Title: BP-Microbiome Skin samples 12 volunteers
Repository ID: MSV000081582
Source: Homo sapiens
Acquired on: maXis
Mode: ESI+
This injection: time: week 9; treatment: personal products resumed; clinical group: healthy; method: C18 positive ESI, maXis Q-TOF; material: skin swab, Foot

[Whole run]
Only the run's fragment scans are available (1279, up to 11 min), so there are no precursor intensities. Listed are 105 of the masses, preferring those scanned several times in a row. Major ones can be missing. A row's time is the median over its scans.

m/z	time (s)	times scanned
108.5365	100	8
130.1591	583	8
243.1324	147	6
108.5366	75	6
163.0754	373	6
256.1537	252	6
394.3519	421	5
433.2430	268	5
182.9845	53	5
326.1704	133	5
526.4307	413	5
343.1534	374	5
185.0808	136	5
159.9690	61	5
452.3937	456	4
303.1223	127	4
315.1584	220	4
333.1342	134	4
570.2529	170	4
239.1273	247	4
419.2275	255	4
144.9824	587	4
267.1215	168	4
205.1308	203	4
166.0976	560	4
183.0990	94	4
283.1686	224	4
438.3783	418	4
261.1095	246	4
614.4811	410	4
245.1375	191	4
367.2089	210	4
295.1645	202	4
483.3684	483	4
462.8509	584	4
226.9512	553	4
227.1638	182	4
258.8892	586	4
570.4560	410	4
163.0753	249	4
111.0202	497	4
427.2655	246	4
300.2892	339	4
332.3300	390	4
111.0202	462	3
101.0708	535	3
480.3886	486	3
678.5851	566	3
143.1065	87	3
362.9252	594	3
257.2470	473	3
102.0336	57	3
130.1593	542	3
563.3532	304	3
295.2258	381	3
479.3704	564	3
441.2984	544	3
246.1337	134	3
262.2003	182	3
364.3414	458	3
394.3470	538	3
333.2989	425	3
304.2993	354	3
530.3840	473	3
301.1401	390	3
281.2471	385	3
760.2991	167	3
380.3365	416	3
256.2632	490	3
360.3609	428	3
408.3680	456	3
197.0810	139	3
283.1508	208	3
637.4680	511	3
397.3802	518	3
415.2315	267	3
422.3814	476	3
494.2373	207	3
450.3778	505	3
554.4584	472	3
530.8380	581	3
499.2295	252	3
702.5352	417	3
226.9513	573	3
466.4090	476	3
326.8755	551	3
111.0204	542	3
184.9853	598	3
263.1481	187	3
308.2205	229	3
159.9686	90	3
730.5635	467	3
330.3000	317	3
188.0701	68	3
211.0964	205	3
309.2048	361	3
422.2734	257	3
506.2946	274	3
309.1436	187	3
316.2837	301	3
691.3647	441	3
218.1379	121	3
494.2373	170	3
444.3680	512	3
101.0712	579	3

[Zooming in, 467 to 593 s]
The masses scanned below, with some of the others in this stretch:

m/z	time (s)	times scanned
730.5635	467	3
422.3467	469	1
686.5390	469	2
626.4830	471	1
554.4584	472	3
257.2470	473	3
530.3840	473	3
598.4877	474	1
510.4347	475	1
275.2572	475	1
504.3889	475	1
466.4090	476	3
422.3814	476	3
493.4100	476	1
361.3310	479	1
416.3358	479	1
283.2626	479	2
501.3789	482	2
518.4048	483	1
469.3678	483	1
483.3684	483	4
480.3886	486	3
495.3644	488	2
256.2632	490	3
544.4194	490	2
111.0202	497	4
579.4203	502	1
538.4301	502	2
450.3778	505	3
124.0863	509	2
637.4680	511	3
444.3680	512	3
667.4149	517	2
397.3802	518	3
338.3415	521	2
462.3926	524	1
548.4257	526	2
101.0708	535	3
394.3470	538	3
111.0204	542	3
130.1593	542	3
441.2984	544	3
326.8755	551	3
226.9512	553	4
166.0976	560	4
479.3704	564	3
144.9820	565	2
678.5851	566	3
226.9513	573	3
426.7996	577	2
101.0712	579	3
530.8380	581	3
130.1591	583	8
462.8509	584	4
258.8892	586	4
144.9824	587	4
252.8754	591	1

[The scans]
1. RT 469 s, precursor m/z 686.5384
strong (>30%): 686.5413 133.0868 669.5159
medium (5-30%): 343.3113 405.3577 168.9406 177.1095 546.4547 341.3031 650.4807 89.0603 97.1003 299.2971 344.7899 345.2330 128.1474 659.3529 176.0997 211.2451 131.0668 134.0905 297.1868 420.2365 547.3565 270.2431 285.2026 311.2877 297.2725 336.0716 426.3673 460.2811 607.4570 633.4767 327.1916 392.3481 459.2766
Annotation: Tentative composition C35H76NO11+. A better scan would help confirm this.

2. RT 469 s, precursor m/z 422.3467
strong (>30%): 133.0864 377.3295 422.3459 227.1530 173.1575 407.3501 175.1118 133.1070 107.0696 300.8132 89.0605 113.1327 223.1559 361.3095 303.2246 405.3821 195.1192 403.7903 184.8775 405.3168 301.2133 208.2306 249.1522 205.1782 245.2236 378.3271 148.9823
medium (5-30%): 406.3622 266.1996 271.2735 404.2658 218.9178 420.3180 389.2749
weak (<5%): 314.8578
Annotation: Low-mass fragments fit 113.1327 C8H17+, 107.0696 C4H11O3+, 89.0605 C4H9O2+. Possible markers: 89.0605 (polyethylene glycol unit).

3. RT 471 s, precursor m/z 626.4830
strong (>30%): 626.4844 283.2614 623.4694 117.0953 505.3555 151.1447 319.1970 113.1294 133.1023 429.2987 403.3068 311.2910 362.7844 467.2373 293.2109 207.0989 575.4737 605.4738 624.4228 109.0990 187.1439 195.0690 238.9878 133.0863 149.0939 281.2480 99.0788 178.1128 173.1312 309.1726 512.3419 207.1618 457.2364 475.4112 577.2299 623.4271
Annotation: Ion formula C32H68NO10+; adduct and structure open. A better scan would help confirm this.

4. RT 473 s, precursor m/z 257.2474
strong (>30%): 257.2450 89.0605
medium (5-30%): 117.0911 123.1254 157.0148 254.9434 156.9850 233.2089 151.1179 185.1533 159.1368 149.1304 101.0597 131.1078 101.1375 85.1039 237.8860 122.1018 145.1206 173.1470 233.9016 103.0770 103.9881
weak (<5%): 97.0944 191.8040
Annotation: Likely formula C16H32O2 ([M+H]+, ion C16H33O2+).

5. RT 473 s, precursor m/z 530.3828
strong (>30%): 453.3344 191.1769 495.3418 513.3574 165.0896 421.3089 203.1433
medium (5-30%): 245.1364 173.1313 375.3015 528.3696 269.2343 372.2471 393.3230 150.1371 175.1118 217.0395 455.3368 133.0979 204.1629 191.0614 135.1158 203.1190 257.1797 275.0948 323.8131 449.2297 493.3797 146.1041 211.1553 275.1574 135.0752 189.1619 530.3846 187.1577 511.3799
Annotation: Tentative composition C32H52NO5+. Estimated probability 0.85.
Peaks:
  135.1158 C10H15+
  165.0896 C10H13O2+
  173.1313 C13H17+
  175.1118 C12H15O+
  189.1619 C14H21+
  203.1433 C14H19O+
  245.1364 C12H21O5+
  421.3089 C29H41O2+
  453.3344 C30H45O3+
  495.3418 C32H47O4+
  513.3574 C32H49O5+
  530.3846 C32H52NO5+ (precursor)
Structure candidates for C32H48O5 [M+NH4]+, most likely first:
  CC(=O)OC1CCC2(C)C(CCC3(C)C2CCC2C4C(C)C5(C)OC(=O)C4(CCC23C)CC5=O)C1(C)C (9%)
  Hypocrellol G, CC(=O)OCC(CCC1OC1(C)CO)C1CCC2(C)C3=CCC4C(C)(C)C(=O)CCC4(C)C3=CCC12C (3%)
  something else (88%)

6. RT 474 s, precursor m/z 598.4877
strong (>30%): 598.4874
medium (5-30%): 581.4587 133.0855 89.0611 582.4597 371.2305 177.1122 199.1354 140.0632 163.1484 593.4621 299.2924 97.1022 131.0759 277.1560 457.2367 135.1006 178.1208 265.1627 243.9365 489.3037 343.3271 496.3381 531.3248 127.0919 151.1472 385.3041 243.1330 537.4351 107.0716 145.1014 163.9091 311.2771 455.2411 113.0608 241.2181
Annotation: Tentative composition C31H68NO9+. Estimated probability 0.57.
Peaks:
  97.1022 C7H13+
  107.0716 C4H11O3+
  113.0608 C6H9O2+
  135.1006 C6H15O3+
  145.1014 C11H13+
  151.1472 C11H19+
  163.1484 C12H19+
  178.1208 C11H16NO+
  241.2181 C15H29O2+
  265.1627 C12H25O6+
  299.2924 C19H39O2+
  371.2305 C16H35O9+
  537.4351 C29H61O8+
  581.4587 C31H65O9+
  582.4597 C30H64NO9+
  598.4874 C31H68NO9+ (precursor)

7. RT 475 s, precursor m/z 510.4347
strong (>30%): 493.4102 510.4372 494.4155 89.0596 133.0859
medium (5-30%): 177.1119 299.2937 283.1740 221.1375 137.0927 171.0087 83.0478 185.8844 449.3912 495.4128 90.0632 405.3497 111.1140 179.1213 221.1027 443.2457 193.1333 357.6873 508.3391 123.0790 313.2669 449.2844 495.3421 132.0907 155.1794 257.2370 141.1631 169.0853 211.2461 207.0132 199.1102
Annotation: Neutral losses: NH3 to 493.4102. Low-mass fragments fit 155.1794 C11H23+, 141.1631 C10H21+, 89.0596 C4H9O2+. Possible markers: 89.0596 (polyethylene glycol unit).

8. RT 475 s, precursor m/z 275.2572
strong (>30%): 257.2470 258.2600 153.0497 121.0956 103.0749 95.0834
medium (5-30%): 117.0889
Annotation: Neutral losses: H2O to 257.2470.

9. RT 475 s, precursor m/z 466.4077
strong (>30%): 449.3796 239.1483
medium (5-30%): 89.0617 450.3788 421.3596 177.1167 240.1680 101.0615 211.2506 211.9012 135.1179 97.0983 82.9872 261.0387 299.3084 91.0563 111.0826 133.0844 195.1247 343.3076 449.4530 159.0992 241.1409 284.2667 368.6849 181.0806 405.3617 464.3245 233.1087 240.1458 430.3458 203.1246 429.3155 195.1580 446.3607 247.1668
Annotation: Tentative composition C25H56NO6+. A better scan would help confirm this. Much of the strong signal is not assigned to this ion.

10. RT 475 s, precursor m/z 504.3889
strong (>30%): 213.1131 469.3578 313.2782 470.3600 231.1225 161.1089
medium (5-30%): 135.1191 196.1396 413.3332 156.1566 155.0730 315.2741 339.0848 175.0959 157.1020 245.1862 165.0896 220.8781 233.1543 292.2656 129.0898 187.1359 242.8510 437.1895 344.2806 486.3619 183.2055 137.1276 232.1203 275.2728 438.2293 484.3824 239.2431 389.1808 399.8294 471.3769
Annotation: Neutral losses: HF to 484.3824. Low-mass fragments fit 157.1020 C12H13+.

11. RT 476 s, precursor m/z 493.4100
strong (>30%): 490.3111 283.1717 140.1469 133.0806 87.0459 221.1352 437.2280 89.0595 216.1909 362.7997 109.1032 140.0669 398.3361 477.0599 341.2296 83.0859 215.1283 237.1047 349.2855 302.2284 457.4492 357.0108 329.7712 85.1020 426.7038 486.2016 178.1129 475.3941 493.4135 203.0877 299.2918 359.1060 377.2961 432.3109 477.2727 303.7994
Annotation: Ion formula C27H57O7+; adduct and structure open. A better scan would help confirm this. Much of the strong signal is not assigned to this ion.

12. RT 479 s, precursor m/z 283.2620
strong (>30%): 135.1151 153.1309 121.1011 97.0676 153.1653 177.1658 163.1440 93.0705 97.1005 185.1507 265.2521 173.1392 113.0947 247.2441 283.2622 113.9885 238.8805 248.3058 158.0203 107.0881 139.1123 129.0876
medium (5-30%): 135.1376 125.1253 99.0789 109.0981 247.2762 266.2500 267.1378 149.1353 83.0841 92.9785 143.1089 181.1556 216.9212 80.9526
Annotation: Tentative composition C18H35O2+. Much of the strong signal is not assigned to this ion.

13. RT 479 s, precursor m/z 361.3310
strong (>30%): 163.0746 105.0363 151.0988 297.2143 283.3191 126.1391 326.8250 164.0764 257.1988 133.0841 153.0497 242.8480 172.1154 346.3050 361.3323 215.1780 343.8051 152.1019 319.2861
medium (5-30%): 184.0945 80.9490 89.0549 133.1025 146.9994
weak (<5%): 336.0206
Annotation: Tentative composition C21H45O4+. A better scan would help confirm this. Much of the strong signal is not assigned to this ion.

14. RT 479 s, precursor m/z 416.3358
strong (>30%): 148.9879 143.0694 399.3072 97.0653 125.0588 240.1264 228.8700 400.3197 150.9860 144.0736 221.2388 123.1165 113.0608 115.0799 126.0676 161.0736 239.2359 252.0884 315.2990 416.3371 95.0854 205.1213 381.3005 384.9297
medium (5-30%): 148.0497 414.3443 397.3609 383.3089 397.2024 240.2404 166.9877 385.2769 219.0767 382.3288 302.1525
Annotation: Ion formula C23H46NO5+; adduct and structure open. A better scan would help confirm this.

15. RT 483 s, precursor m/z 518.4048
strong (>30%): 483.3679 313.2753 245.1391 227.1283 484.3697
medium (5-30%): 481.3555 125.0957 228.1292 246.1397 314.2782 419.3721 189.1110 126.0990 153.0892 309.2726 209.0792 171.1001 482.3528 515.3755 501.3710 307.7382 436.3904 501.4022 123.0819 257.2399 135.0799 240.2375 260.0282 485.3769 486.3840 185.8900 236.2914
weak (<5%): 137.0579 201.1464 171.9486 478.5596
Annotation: Tentative composition C28H56NO7+.
Peaks:
  125.0957 C8H13O+
  135.0799 C9H11O+
  171.1001 C9H15O3+
  189.1110 C9H17O4+
  209.0792 C11H13O4+
  227.1283 C12H19O4+
  245.1391 C12H21O5+
  313.2753 C19H37O3+
  419.3721 C24H51O5+
  483.3679 C28H51O6+

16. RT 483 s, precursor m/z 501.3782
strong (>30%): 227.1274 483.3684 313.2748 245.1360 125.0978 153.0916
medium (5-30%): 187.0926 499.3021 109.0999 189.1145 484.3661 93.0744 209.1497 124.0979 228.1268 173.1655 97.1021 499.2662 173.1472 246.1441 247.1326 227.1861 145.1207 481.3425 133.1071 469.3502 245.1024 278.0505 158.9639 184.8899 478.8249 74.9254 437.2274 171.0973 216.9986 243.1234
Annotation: Ion formula C28H53O7+; adduct and structure open. Another ion of the same compound would help confirm this.

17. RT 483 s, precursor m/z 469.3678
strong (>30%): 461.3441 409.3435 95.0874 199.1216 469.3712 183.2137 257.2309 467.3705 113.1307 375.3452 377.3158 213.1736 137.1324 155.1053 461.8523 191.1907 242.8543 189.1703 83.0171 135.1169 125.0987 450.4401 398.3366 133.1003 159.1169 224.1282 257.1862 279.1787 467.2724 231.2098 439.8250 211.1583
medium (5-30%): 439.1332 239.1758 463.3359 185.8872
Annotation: Tentative composition C31H49O3+. Much of the strong signal is not assigned to this ion.

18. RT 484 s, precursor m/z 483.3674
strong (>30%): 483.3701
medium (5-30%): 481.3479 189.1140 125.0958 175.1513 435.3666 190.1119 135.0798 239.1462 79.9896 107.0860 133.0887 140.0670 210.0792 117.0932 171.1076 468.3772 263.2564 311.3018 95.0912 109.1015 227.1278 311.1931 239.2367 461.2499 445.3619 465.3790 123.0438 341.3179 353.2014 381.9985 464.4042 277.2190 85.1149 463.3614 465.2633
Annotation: Tentative composition C28H51O6+. Possibly formed in the source.

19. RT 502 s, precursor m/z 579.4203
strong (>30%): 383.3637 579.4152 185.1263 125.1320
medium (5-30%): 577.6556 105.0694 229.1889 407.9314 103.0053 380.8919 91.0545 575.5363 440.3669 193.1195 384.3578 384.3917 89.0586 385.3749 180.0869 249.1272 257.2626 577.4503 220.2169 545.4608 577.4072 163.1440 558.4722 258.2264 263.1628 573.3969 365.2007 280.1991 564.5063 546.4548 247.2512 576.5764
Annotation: Low-mass fragments fit 125.1320 C9H17+, 91.0545 C7H7+, 89.0586 C4H9O2+. Possible markers: 91.0545 (benzyl or tropylium), 89.0586 (polyethylene glycol unit).

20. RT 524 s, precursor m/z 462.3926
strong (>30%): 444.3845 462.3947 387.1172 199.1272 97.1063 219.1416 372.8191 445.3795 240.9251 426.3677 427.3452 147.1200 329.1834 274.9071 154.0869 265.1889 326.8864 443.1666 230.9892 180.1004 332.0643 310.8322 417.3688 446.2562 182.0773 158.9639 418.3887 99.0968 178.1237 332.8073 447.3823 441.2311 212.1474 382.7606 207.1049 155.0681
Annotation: Neutral losses: CH3NO to 417.3688.

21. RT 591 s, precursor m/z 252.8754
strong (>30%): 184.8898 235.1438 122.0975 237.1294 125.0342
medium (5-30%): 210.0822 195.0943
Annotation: Tentative composition C7H3BrNaS2+. Much of the strong signal is not assigned to this ion.

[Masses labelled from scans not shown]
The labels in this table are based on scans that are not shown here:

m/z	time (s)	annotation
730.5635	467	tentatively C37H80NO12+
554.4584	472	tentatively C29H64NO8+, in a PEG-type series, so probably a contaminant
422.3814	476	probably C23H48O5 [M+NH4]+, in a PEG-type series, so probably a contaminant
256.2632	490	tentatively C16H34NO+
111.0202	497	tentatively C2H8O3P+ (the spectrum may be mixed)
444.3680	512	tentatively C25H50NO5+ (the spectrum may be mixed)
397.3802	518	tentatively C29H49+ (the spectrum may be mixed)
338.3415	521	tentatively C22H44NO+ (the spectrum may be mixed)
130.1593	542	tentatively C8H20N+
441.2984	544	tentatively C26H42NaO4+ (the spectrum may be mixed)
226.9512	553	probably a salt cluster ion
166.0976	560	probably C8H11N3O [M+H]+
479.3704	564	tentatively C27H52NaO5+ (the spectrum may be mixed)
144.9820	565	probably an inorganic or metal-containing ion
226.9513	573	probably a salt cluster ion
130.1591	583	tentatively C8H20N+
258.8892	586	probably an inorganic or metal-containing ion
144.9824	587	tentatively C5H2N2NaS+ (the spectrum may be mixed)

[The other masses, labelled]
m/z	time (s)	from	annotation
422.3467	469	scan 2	unknown
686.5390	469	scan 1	tentatively C35H76NO11+
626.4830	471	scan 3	probably C32H68NO10+
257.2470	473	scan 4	probably C16H32O2 [M+H]+
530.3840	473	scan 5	tentatively C32H52NO5+
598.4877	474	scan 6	tentatively C31H68NO9+, in a PEG-type series, so probably a contaminant
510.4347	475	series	probably an ethoxylated polymer, in a series 44.026 Da apart in neutral mass
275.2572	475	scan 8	unknown
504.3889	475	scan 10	unknown
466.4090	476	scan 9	tentatively C25H56NO6+ (the spectrum may be mixed), in a PEG-type series, so probably a contaminant
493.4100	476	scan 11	probably C27H57O7+ (the spectrum may be mixed)
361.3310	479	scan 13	tentatively C21H45O4+ (the spectrum may be mixed)
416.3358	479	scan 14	probably C23H46NO5+
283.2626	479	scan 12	tentatively C18H35O2+ (the spectrum may be mixed)
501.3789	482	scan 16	probably C28H53O7+
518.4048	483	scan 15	tentatively C28H56NO7+
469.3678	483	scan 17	tentatively C31H49O3+ (the spectrum may be mixed)
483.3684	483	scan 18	tentatively C28H51O6+
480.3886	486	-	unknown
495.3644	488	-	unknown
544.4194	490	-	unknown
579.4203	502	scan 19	unknown
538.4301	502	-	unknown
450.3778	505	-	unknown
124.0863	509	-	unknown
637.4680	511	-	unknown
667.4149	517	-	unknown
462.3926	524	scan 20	unknown
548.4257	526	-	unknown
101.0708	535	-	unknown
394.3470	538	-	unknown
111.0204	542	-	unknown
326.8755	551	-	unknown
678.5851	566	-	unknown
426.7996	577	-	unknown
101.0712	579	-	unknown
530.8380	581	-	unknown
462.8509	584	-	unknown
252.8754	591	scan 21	tentatively C7H3BrNaS2+ (the spectrum may be mixed)